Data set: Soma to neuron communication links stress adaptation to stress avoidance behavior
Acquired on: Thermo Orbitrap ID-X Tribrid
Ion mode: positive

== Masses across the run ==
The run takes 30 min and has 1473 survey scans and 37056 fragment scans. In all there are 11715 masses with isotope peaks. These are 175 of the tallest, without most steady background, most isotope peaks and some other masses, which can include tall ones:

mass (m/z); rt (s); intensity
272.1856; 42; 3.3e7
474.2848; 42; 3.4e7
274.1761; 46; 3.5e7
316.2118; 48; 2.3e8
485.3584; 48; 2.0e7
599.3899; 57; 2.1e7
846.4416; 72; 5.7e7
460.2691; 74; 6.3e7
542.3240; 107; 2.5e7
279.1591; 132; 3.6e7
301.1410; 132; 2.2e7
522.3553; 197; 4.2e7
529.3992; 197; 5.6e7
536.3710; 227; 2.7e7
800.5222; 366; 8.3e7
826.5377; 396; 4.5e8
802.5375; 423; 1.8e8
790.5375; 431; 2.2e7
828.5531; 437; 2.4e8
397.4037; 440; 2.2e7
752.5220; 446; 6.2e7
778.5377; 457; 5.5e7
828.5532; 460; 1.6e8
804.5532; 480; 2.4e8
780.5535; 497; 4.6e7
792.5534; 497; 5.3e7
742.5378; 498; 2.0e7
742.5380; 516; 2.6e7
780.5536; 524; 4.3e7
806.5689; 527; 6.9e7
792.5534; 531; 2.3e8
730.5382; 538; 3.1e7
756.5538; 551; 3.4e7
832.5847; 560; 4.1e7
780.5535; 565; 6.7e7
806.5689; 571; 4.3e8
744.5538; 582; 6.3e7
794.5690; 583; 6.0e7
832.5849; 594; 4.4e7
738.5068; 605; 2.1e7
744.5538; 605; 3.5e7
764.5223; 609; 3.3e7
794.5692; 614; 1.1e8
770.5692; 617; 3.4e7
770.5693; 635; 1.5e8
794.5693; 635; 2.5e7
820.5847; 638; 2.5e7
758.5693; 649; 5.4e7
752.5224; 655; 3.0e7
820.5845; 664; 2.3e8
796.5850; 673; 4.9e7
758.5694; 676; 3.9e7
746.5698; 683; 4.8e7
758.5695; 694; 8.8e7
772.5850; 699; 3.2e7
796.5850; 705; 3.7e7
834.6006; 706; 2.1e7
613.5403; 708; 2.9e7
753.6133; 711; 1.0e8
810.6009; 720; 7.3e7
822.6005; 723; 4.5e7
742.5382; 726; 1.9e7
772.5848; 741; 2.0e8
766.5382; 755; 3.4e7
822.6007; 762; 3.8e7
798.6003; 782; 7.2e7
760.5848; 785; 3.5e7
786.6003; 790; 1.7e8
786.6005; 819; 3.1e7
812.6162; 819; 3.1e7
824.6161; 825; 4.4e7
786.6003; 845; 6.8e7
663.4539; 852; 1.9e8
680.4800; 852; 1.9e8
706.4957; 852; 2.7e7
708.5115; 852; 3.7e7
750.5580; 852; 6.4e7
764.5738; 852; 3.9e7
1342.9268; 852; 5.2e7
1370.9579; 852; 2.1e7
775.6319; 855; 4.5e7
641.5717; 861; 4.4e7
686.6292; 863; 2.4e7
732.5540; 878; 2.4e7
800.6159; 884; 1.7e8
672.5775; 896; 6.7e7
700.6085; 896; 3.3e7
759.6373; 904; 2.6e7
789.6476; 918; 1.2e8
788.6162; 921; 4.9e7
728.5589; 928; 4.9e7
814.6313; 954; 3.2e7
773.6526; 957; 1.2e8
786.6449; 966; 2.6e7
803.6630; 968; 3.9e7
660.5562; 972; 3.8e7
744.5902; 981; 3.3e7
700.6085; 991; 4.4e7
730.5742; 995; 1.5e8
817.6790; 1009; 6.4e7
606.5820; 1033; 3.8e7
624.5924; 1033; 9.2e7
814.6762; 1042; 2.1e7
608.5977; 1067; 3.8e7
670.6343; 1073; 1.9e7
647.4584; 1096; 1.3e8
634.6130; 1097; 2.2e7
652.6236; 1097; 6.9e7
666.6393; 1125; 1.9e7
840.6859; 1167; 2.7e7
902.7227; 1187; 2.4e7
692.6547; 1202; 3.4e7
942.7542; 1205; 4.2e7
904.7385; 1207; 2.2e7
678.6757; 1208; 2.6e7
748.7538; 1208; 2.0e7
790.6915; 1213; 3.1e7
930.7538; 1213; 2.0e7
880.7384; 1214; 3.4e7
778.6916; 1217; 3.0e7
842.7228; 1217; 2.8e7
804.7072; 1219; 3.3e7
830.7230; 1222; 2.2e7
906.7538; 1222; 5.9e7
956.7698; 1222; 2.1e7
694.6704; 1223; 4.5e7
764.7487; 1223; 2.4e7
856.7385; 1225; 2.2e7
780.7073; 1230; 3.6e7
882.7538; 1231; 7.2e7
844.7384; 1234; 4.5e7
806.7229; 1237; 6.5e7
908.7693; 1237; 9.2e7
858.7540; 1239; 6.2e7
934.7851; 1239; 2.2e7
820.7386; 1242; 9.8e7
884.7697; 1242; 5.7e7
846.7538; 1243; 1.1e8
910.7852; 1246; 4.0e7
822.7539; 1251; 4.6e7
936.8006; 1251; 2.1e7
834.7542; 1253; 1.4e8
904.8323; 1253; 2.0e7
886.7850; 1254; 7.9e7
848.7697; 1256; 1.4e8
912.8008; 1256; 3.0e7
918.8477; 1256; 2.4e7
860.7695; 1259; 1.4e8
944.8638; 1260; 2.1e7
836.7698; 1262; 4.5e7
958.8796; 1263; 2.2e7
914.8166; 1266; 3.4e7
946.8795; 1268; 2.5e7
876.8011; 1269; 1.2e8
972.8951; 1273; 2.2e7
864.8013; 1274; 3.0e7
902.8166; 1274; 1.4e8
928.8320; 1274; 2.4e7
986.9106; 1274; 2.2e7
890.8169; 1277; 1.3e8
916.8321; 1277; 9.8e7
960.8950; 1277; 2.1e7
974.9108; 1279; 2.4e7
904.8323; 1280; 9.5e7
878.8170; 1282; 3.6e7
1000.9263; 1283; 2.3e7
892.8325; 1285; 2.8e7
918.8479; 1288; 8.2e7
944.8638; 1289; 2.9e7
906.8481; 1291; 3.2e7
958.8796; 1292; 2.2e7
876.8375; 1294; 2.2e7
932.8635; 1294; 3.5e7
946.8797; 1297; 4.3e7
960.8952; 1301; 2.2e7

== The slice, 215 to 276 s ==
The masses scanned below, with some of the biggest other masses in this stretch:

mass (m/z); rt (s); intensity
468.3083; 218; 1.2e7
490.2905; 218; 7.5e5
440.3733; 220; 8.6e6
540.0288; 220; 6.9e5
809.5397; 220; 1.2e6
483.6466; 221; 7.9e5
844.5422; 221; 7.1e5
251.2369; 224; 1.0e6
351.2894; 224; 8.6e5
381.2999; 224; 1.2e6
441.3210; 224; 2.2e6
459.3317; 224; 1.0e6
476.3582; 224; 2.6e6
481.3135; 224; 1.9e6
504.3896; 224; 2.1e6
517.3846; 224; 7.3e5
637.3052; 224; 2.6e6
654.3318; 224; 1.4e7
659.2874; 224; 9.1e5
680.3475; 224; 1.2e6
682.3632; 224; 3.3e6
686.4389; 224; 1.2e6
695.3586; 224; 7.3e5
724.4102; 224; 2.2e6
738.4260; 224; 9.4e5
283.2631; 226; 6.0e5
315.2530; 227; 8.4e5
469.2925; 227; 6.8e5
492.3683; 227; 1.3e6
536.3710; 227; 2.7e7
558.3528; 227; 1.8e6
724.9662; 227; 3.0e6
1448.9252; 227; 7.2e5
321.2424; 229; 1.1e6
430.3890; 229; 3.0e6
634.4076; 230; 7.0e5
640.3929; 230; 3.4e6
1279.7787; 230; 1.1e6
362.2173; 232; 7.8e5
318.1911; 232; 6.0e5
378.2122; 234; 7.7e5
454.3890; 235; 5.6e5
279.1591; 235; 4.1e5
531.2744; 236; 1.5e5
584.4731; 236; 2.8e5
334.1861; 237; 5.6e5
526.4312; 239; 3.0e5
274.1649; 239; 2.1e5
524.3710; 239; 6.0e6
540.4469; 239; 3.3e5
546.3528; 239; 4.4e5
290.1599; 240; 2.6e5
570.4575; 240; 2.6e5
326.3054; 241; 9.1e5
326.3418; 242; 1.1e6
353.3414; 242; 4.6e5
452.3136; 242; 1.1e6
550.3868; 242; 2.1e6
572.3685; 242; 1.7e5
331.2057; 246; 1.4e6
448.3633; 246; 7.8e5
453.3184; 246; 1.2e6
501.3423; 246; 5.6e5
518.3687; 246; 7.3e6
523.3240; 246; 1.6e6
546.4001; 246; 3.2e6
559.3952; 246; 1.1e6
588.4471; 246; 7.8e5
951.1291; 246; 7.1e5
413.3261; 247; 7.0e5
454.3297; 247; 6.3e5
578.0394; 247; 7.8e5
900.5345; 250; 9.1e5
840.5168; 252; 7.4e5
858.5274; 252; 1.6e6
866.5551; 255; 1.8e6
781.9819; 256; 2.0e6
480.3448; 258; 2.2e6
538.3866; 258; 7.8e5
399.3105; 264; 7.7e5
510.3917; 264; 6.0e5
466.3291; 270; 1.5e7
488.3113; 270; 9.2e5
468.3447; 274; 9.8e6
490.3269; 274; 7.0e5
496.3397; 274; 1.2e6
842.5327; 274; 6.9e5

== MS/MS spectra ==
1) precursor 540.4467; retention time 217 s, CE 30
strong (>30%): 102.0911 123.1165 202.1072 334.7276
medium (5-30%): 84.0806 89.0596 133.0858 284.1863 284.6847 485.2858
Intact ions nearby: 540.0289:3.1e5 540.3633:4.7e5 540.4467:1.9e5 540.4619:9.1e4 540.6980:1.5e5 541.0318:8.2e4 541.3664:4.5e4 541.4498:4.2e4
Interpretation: Composition C28H62NO8+; not identified further. Confidence 0.97. Class: Organooxygen compounds. A better scan would help confirm this. The spectrum may be mixed.
Peak assignments:
202.1072 C9H16NO4+
123.1165 C9H15+

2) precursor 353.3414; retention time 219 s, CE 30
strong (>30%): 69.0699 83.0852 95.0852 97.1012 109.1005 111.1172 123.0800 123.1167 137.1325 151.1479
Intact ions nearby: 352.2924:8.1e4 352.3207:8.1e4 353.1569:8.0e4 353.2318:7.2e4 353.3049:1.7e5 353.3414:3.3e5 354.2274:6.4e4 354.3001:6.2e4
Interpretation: C23H45O2+; most likely C23H44O2 as [M+H]+. No structure assigned. Confidence 0.83. The spectrum may be mixed.
Peak assignments:
151.1479 C11H19+
137.1325 C10H17+
123.1167 C9H15+
123.0800 C8H11O+
111.1172 C8H15+
109.1005 C8H13+
97.1012 C7H13+
95.0852 C7H11+
83.0852 C6H11+
69.0699 C5H9+

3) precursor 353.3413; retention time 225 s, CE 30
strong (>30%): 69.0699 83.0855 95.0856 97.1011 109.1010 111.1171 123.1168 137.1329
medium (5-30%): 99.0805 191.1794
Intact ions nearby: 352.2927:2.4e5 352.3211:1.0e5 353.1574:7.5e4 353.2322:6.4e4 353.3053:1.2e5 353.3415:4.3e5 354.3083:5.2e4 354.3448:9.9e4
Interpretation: C23H45O2+; most likely C23H44O2 as [M+H]+. No structure assigned. Confidence 0.72.
Peak assignments:
191.1794 C14H23+
137.1329 C10H17+
123.1168 C9H15+
111.1171 C8H15+
109.1010 C8H13+
99.0805 C6H11O+
97.1011 C7H13+
95.0856 C7H11+
83.0855 C6H11+
69.0699 C5H9+

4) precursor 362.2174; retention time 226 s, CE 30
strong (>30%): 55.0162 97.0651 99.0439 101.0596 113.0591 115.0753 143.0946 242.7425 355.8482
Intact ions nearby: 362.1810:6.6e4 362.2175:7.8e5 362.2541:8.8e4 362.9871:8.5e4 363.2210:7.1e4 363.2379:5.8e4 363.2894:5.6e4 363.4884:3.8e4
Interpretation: Composition C17H32NO7+; not identified further. Confidence 0.97.
Peak assignments:
115.0753 C6H11O2+
113.0591 C6H9O2+
101.0596 C5H9O2+
99.0439 C5H7O2+
97.0651 C6H9O+

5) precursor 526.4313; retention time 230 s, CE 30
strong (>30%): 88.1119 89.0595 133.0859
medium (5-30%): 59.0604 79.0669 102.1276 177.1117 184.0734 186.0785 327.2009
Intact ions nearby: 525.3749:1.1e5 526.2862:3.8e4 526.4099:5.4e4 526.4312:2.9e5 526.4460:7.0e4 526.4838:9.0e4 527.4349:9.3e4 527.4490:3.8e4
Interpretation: Composition C27H60NO8+; not identified further. Confidence 0.93.
Peak assignments:
327.2009 C14H31O8+

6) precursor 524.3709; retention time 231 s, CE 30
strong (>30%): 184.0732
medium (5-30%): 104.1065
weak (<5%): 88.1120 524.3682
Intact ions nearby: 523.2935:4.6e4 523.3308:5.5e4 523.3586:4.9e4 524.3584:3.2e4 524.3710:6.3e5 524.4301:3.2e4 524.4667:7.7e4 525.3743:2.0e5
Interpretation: Level 3: LPC 18:0 | C26H54NO7P | [M+H]+.
Peak assignments:
524.3682 C26H55NO7P+ (precursor)
184.0732 C5H15NO4P+
104.1065 C5H14NO+

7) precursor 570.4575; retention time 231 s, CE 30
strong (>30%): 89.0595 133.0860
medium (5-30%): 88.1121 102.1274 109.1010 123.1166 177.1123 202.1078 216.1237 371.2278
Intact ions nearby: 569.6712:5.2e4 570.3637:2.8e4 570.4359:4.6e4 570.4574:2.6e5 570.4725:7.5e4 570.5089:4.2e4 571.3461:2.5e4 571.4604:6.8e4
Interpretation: Composition C29H64NO9+; not identified further. Confidence 0.97. Class: Organooxygen compounds.
Peak assignments:
371.2278 C16H35O9+
216.1237 C10H18NO4+
202.1078 C9H16NO4+
177.1123 C8H17O4+
133.0860 C6H13O3+
123.1166 C9H15+
109.1010 C8H13+
89.0595 C4H9O2+

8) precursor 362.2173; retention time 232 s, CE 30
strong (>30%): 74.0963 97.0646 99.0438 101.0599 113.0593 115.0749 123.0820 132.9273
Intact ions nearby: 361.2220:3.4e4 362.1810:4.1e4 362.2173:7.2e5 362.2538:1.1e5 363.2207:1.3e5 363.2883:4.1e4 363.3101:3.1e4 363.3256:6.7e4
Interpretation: Composition C17H32NO7+; not identified further. Confidence 0.97.
Peak assignments:
115.0749 C6H11O2+
113.0593 C6H9O2+
101.0599 C5H9O2+
99.0438 C5H7O2+
97.0646 C6H9O+

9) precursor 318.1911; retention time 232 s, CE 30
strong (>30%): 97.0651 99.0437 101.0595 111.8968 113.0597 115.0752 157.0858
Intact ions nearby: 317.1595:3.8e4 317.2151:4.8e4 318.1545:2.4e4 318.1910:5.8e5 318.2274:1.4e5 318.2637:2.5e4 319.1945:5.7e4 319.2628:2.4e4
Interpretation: C15H28NO6+; most likely C15H24O6 as [M+NH4]+. No structure assigned. Confidence 0.90.
Peak assignments:
157.0858 C8H13O3+
115.0752 C6H11O2+
113.0597 C6H9O2+
101.0595 C5H9O2+
99.0437 C5H7O2+
97.0651 C6H9O+

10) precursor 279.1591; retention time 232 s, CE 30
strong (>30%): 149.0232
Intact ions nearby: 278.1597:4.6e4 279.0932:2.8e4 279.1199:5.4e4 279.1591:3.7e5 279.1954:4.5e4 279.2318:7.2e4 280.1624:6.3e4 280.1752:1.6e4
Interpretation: Composition C16H23O4+; not identified further. Confidence 1.00. Class: Benzene and substituted derivatives.
Peak assignments:
149.0232 C8H5O3+
Possible structures for C16H22O4 [M+H]+ (probability):
26% Dibutyl phthalate, CCCCOC(=O)c1ccccc1C(=O)OCCCC
9% Diisobutyl phthalate, CC(C)COC(=O)c1ccccc1C(=O)OCC(C)C
8% Octyl hydrogen phthalate, CCCCCCCCOC(=O)c1ccccc1C(=O)O
4% MEHP, CCCCC(CC)COC(=O)c1ccccc1C(=O)O
53% none of these

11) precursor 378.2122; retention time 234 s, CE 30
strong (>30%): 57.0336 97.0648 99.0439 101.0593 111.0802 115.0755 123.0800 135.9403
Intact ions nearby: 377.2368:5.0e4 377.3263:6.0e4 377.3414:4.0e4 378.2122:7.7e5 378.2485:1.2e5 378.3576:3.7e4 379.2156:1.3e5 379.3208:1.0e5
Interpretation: C17H32NO8+; most likely C17H28O8 as [M+NH4]+. No structure assigned. Confidence 0.90.
Peak assignments:
123.0800 C8H11O+
115.0755 C6H11O2+
111.0802 C7H11O+
101.0593 C5H9O2+
99.0439 C5H7O2+
97.0648 C6H9O+
57.0336 C3H5O+
Possible structures for C17H28O8 [M+NH4]+ (probability):
29% C(OCC(COCC1CO1)(COCC1CO1)COCC1CO1)C1CO1
5% CCC(=O)OCC(COC(=O)CC)(COC(=O)CC)COC(=O)CC
66% none of these

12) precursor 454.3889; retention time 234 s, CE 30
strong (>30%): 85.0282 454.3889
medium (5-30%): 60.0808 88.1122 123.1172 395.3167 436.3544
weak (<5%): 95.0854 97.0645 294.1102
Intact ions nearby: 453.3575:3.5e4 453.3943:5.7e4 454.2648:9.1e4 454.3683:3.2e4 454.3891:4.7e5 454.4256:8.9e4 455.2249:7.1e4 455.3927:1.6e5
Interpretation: Level 3: CAR 20:1 | C27H51NO4 | [M+H]+.
Peak assignments:
454.3889 C27H52NO4+ (precursor)
436.3544 C27H48O4+•
123.1172 C9H15+
97.0645 C6H9O+
95.0854 C7H11+
88.1122 C5H14N+
85.0282 C4H5O2+
60.0808 C3H10N+

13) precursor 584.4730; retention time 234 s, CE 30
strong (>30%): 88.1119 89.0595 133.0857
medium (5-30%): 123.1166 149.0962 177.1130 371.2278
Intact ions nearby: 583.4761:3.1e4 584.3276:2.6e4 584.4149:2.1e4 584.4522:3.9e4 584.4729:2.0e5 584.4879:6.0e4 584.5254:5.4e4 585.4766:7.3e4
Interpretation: Composition C30H66NO9+; not identified further. Confidence 0.97. Class: Organooxygen compounds.
Peak assignments:
371.2278 C16H35O9+
149.0962 C10H13O+
133.0857 C6H13O3+
123.1166 C9H15+
89.0595 C4H9O2+

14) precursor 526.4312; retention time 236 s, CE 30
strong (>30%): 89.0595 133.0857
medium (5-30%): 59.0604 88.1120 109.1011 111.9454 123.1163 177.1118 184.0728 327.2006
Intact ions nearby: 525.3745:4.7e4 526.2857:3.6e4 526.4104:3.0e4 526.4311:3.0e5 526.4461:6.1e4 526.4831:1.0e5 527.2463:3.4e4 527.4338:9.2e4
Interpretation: Composition C27H60NO8+; not identified further. Confidence 0.94. Class: Organooxygen compounds.
Peak assignments:
327.2006 C14H31O8+
123.1163 C9H15+
109.1011 C8H13+

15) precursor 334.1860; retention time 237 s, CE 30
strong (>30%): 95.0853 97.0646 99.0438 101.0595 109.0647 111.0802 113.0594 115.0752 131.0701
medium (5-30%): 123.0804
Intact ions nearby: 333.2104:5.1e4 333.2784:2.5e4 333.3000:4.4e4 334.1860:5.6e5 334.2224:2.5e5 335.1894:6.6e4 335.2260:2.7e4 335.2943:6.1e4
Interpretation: Composition C15H28NO7+; not identified further. Confidence 0.98.
Peak assignments:
131.0701 C6H11O3+
123.0804 C8H11O+
115.0752 C6H11O2+
113.0594 C6H9O2+
111.0802 C7H11O+
109.0647 C7H9O+
101.0595 C5H9O2+
99.0438 C5H7O2+
97.0646 C6H9O+
95.0853 C7H11+

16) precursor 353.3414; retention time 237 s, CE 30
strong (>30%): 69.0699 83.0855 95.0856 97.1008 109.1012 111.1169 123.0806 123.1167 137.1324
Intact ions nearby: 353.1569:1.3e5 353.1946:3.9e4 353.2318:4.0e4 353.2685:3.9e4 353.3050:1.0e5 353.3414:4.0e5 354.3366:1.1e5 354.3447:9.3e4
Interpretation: C23H45O2+; most likely C23H44O2 as [M+H]+. No structure assigned. Confidence 0.84.
Peak assignments:
137.1324 C10H17+
123.1167 C9H15+
123.0806 C8H11O+
111.1169 C8H15+
109.1012 C8H13+
97.1008 C7H13+
95.0856 C7H11+
83.0855 C6H11+
69.0699 C5H9+

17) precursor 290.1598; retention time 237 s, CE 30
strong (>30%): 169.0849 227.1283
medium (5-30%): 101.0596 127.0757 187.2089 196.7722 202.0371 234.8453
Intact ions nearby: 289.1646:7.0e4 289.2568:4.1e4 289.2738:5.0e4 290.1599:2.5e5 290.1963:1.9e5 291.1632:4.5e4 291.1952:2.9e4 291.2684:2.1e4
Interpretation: Composition C13H24NO6+; not identified further. Confidence 0.95.
Peak assignments:
227.1283 C12H19O4+ (loss of CH5NO2)
169.0849 C9H13O3+
127.0757 C7H11O2+
101.0596 C5H9O2+

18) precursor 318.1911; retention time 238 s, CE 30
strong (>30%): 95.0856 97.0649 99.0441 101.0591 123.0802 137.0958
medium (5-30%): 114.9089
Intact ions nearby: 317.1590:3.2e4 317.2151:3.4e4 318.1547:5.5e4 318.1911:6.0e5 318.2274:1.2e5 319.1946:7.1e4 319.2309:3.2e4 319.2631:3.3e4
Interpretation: C15H28NO6+; most likely C15H24O6 as [M+NH4]+. No structure assigned. Confidence 0.86.
Peak assignments:
137.0958 C9H13O+
123.0802 C8H11O+
101.0591 C5H9O2+
99.0441 C5H7O2+
97.0649 C6H9O+
95.0856 C7H11+

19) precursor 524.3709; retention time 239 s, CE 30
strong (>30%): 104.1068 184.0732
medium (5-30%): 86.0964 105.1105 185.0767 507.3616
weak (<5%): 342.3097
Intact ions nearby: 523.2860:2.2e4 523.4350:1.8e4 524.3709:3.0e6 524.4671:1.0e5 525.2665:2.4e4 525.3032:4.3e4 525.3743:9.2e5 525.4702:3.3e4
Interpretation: Lipid: LPC 18:0 (C26H54NO7P, [M+H]+).
Peak assignments:
184.0732 C5H15NO4P+
104.1068 C5H14NO+
86.0964 C5H12N+

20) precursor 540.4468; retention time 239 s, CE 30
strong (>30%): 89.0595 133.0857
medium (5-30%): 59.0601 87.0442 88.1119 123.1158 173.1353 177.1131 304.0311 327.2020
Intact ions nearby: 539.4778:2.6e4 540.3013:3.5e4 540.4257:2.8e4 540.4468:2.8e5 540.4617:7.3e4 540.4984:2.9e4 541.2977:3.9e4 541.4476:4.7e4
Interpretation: Composition C28H62NO8+; not identified further. Confidence 0.98.
Peak assignments:
123.1158 C9H15+
87.0442 C4H7O2+

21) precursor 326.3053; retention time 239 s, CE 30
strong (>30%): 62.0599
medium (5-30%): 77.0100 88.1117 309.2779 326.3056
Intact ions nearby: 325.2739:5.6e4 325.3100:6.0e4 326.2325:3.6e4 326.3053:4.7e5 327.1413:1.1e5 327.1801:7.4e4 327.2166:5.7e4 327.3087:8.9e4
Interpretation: A weak lead: NAE 18:1, C20H39NO2, [M+H]+. Confidence 0.58.
Peak assignments:
326.3056 C20H40NO2+ (precursor)
309.2779 C20H37O2+ (loss of NH3)
88.1117 C5H14N+
62.0599 C2H8NO+

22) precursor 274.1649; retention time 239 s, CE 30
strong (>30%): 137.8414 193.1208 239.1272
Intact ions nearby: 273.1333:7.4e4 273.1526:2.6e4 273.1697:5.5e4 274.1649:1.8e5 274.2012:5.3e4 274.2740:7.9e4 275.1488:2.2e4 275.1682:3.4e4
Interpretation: Composition C13H24NO5+; not identified further. A better scan would help confirm this.

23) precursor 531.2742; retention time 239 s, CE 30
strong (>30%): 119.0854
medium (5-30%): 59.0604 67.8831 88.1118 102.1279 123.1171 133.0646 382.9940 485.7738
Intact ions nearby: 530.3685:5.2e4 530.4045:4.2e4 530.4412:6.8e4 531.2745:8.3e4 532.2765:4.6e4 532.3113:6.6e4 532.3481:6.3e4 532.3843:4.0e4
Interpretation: Low-mass fragments fit 119.0854 C9H11+, 102.1279 C6H16N+, 88.1118 C5H14N+, 59.0604 C2H7N2+. No formula scored well. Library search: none. The spectrum may be mixed.

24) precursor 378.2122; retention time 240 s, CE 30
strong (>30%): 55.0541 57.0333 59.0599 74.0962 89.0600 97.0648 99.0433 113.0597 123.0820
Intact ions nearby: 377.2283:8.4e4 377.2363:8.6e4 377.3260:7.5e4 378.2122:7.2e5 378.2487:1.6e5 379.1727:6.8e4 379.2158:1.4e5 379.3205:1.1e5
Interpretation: Composition C17H32NO8+; not identified further. Confidence 0.98.
Peak assignments:
113.0597 C6H9O2+
99.0433 C5H7O2+
97.0648 C6H9O+
89.0600 C4H9O2+
57.0333 C3H5O+
55.0541 C4H7+

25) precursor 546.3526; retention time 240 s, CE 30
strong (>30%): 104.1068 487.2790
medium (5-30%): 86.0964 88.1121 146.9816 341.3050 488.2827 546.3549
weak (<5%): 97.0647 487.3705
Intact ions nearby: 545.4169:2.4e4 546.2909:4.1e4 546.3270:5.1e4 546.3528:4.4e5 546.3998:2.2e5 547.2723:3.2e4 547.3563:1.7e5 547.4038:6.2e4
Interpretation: Appears at about the same time as scan 6, and the two masses fit one molecule, C26H54NO7P, as [M+H]+ there and [M+Na]+ here. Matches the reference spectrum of LPC 18:0: C26H54NO7P, ion [M+Na]+.
Peak assignments:
546.3549 C26H54NNaO7P+ (precursor)
487.2790 C23H45NaO7P+ (loss of C3H9N)
341.3050 C21H41O3+
146.9816 C2H5NaO4P+
104.1068 C5H14NO+
86.0964 C5H12N+

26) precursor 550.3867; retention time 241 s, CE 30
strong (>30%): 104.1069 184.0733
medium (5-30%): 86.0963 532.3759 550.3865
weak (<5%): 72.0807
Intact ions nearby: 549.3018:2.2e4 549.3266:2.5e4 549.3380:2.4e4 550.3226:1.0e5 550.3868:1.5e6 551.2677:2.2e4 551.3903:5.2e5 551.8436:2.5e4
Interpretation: lysophosphatidylcholine; LPC 20:1; C28H56NO7P; [M+H]+. Double-bond position and branching are not determined.
Peak assignments:
550.3865 C28H57NO7P+ (precursor)
532.3759 C28H55NO6P+ (loss of H2O)
184.0733 C5H15NO4P+
104.1069 C5H14NO+
86.0963 C5H12N+
72.0807 C4H10N+

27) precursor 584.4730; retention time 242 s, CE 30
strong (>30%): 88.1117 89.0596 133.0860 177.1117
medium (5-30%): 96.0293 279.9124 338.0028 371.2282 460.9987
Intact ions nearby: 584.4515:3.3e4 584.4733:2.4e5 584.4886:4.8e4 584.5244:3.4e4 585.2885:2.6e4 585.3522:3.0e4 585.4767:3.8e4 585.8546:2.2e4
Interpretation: Composition C30H66NO9+; not identified further. Confidence 0.97. Class: Organooxygen compounds.
Peak assignments:
177.1117 C8H17O4+
133.0860 C6H13O3+
89.0596 C4H9O2+

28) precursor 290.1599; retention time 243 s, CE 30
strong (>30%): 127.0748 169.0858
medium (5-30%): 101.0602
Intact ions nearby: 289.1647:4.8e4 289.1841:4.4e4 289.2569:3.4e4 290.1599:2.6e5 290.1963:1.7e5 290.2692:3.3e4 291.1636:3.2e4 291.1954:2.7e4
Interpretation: C13H24NO6+; most likely C13H20O6 as [M+NH4]+. No structure assigned. Confidence 0.93.
Peak assignments:
169.0858 C9H13O3+
127.0748 C7H11O2+
101.0602 C5H9O2+

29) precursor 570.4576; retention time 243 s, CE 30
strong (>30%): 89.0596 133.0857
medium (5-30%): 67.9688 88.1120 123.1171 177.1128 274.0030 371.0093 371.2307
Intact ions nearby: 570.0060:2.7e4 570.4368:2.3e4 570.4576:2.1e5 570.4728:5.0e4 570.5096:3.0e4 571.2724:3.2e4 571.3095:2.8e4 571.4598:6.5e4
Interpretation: C29H64NO9+; most likely C29H60O9 as [M+NH4]+. No structure assigned. Confidence 0.93. Class: Organooxygen compounds.
Peak assignments:
177.1128 C8H17O4+
133.0857 C6H13O3+
123.1171 C9H15+
89.0596 C4H9O2+
Possible structures for C29H60O9 [M+NH4]+ (probability):
26% CCCCCCCCCCCC(C)OCCOCCOCCOCCOCCOCCOCCOCCO
14% CCCCCCCCCCCCCOCCOCCOCCOCCOCCOCCOCCOCCO
4% CCCCCCCCCCC(CC)OCCOCCOCCOCCOCCOCCOCCOCCO (in silico)
3% CCCCCCC(CCCCCC)OCCOCCOCCOCCOCCOCCOCCOCCO (in silico)
53% none of these

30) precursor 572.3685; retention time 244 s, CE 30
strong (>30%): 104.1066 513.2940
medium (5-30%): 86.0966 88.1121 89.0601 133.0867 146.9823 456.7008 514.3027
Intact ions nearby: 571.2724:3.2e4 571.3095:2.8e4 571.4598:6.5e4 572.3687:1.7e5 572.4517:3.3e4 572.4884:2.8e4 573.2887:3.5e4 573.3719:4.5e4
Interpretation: Appears at about the same time as scan 26, and together they fit one molecule, C28H56NO7P, as [M+H]+ there and [M+Na]+ here. So this ion is probably C28H56NNaO7P+.
Peak assignments:
513.2940 C25H47NaO7P+ (loss of C3H9N)
146.9823 C2H5NaO4P+
104.1066 C5H14NO+
88.1121 C5H14N+
86.0966 C5H12N+

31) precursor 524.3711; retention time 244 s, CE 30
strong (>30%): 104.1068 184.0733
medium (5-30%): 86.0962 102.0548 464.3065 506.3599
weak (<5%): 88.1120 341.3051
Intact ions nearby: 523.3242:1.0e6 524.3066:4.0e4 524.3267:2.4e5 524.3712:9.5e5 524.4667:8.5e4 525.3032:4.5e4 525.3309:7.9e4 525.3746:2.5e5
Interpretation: lysophosphatidylcholine; LPC 18:0; C26H54NO7P; [M+H]+.
Peak assignments:
506.3599 C26H53NO6P+ (loss of H2O)
184.0733 C5H15NO4P+
104.1068 C5H14NO+
102.0548 C4H8NO2+
86.0962 C5H12N+

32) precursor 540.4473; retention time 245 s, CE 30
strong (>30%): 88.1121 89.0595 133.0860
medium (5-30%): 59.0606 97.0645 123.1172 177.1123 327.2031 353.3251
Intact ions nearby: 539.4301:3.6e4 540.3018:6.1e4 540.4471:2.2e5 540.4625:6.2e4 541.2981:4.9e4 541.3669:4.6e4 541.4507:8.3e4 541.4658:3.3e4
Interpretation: Composition C28H62NO8+; not identified further. Confidence 0.98. Class: Organooxygen compounds.
Peak assignments:
123.1172 C9H15+
97.0645 C6H9O+

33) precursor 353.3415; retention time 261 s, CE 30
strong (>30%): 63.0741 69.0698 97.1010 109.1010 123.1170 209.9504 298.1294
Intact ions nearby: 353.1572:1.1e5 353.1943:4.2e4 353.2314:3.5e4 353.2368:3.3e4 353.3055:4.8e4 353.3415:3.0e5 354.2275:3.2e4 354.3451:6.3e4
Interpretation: Ion formula probably C23H45O2+. Confidence 0.59. The spectrum may be mixed.
Peak assignments:
123.1170 C9H15+
109.1010 C8H13+
97.1010 C7H13+
69.0698 C5H9+

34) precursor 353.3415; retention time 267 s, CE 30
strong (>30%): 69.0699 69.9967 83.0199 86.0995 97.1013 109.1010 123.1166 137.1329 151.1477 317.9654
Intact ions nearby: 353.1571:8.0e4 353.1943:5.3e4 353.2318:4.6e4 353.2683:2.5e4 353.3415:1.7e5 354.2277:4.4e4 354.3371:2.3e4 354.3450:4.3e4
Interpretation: Ion formula probably C23H45O2+. Confidence 0.77. The spectrum may be mixed.
Peak assignments:
151.1477 C11H19+
137.1329 C10H17+
123.1166 C9H15+
109.1010 C8H13+
97.1013 C7H13+
69.0699 C5H9+
Possible structures for C23H44O2 [M+H]+ (probability):
8% CC(C)C(C)OC1CCCC(CC(OCC2(C)CCCC2)C(C)C)C1
6% [(Z)-octadec-9-enyl] 3-methylbutanoate, CCCCCCCCC=CCCCCCCCCOC(=O)CC(C)C
4% C=CCCCCCOC(=O)CCCCCCCCCCCCCCC (in silico)
82% none of these

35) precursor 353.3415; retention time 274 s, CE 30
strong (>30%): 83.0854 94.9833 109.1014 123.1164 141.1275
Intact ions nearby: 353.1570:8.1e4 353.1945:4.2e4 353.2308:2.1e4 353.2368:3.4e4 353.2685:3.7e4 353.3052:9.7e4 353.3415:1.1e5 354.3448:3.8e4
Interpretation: Ion formula probably C23H45O2+. Confidence 0.90. The spectrum may be mixed.
Peak assignments:
141.1275 C9H17O+
123.1164 C9H15+
109.1014 C8H13+
83.0854 C6H11+
Possible structures for C23H44O2 [M+H]+ (probability):
15% (1,3-dibutoxy-2-cyclohexylpropan-2-yl)cyclohexane, CCCCOCC(COCCCC)(C1CCCCC1)C1CCCCC1
4% 4,6-Tricosanedione, CCCCCCCCCCCCCCCCCC(=O)CC(=O)CCC
81% none of these

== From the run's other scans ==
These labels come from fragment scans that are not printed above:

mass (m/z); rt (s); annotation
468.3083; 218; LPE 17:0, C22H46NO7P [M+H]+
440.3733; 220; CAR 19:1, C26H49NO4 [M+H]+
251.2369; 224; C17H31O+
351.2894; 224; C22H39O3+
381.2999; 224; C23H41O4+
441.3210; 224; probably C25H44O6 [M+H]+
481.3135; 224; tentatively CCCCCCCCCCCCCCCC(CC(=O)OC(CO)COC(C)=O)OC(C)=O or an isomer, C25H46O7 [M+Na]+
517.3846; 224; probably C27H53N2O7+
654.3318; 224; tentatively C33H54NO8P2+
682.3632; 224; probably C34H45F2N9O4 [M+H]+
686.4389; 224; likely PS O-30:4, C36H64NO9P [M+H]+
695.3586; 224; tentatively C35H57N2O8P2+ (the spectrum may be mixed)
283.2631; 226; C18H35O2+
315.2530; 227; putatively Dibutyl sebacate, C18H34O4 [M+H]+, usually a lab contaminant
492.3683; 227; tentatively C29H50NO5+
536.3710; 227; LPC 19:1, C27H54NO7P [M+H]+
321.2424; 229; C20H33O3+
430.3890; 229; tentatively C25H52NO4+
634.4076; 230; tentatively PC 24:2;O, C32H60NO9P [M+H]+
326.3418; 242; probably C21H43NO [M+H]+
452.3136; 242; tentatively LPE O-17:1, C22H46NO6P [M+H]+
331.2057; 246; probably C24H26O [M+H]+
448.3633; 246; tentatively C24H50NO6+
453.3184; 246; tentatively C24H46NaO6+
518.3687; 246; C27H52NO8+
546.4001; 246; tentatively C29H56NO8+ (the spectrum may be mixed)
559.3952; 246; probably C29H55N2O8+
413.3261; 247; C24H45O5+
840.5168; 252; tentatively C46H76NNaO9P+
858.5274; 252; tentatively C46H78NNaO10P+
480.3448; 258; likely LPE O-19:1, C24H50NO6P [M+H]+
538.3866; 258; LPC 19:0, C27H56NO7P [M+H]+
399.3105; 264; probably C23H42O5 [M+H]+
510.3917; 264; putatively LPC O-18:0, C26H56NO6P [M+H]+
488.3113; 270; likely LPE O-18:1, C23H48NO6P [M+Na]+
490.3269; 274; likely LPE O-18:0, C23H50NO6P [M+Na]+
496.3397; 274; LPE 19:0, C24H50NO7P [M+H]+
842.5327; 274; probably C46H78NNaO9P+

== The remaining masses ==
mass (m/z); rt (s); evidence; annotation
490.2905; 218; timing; probably [M+Na]+ of the molecule that gives 468.3083 (LPE 17:0)
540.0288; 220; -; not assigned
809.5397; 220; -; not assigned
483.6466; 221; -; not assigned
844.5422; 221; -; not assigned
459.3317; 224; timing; probably [M+H]+ of the molecule that gives 481.3135 (C25H46O7)
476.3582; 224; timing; probably [M+NH4]+ of the molecule that gives 481.3135 (C25H46O7)
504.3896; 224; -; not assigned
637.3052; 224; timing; probably [M+H]+ of the molecule that gives 654.3318 (tentatively C33H50O8P2)
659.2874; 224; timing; probably [M+Na]+ of the molecule that gives 654.3318 (tentatively C33H50O8P2)
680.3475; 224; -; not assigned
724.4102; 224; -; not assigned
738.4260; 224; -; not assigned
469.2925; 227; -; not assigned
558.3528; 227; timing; probably [M+Na]+ of the molecule that gives 536.3710 (LPC 19:1)
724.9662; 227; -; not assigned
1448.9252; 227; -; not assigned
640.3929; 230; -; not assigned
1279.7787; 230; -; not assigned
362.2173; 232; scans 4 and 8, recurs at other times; C17H32NO7+ (perhaps background, or a peak's tail)
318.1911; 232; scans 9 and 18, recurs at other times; probably C15H24O6 [M+NH4]+ (perhaps background, or a peak's tail)
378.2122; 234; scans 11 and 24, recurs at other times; probably C17H28O8 [M+NH4]+ (perhaps background, or a peak's tail)
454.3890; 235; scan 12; CAR 20:1, C27H51NO4 [M+H]+
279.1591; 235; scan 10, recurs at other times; C16H23O4+ (perhaps background, or a peak's tail)
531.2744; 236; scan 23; not assigned
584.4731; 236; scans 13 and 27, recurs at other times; C30H66NO9+ (perhaps background, or a peak's tail)
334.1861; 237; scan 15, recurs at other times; C15H28NO7+ (perhaps background, or a peak's tail)
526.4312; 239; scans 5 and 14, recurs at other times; C27H60NO8+ (perhaps background, or a peak's tail)
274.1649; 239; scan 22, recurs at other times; probably C13H24NO5+ (perhaps background, or a peak's tail)
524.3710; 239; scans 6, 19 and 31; LPC 18:0, C26H54NO7P [M+H]+
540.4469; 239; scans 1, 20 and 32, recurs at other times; probably C28H62NO8+ (the spectrum may be mixed) (perhaps background, or a peak's tail)
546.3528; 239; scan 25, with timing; probably [M+Na]+ of the molecule that gives 524.3710 (LPC 18:0)
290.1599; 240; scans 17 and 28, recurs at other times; probably C13H20O6 [M+NH4]+ (perhaps background, or a peak's tail)
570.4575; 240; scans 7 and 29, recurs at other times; probably C29H60O9 [M+NH4]+ (perhaps background, or a peak's tail)
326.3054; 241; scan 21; tentatively NAE 18:1, C20H39NO2 [M+H]+
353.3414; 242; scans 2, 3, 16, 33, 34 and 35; probably C23H44O2 [M+H]+ (the spectrum may be mixed)
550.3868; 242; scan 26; LPC 20:1, C28H56NO7P [M+H]+
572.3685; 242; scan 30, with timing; probably [M+Na]+ of the molecule that gives 550.3868 (LPC 20:1)
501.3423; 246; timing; probably [M+H]+ of the molecule that gives 518.3687 (C27H48O8)
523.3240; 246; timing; probably [M+Na]+ of the molecule that gives 518.3687 (C27H48O8)
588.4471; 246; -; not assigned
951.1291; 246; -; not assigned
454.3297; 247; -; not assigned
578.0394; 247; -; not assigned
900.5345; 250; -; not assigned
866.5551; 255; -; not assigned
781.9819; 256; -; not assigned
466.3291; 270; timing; probably [M+H]+ of the molecule that gives 488.3113 (likely LPE O-18:1)
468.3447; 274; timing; probably [M+H]+ of the molecule that gives 490.3269 (likely LPE O-18:0)

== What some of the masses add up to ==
- At 218 s, 2 masses probably come from one molecule, LPE 17:0 (C22H46NO7P): 468.3083 [M+H]+ and 490.2905 [M+Na]+.
- At 224 s, 3 masses probably come from one molecule, tentatively CCCCCCCCCCCCCCCC(CC(=O)OC(CO)COC(C)=O)OC(C)=O or an isomer (C25H46O7): 481.3135 [M+Na]+, 459.3317 [M+H]+ and 476.3582 [M+NH4]+.
- At 224 s, 3 masses probably come from one molecule, C33H50O8P2: 654.3318 [M+NH4]+, 637.3052 [M+H]+ and 659.2874 [M+Na]+.
- At 227 s, 2 masses probably come from one molecule, LPC 19:1 (C27H54NO7P): 536.3710 [M+H]+ and 558.3528 [M+Na]+.
- At 239 s, 2 masses probably come from one molecule, LPC 18:0 (C26H54NO7P): 524.3710 [M+H]+ and 546.3528 [M+Na]+.
- At 242 s, 2 masses probably come from one molecule, LPC 20:1 (C28H56NO7P): 550.3868 [M+H]+ and 572.3685 [M+Na]+.
- At 246 s, 3 masses probably come from one molecule, C27H48O8: 518.3687 [M+NH4]+, 501.3423 [M+H]+ and 523.3240 [M+Na]+.
- At 270 s, 2 masses probably come from one molecule, likely LPE O-18:1 (C23H48NO6P): 488.3113 [M+Na]+ and 466.3291 [M+H]+.
- At 274 s, 2 masses probably come from one molecule, likely LPE O-18:0 (C23H50NO6P): 490.3269 [M+Na]+ and 468.3447 [M+H]+.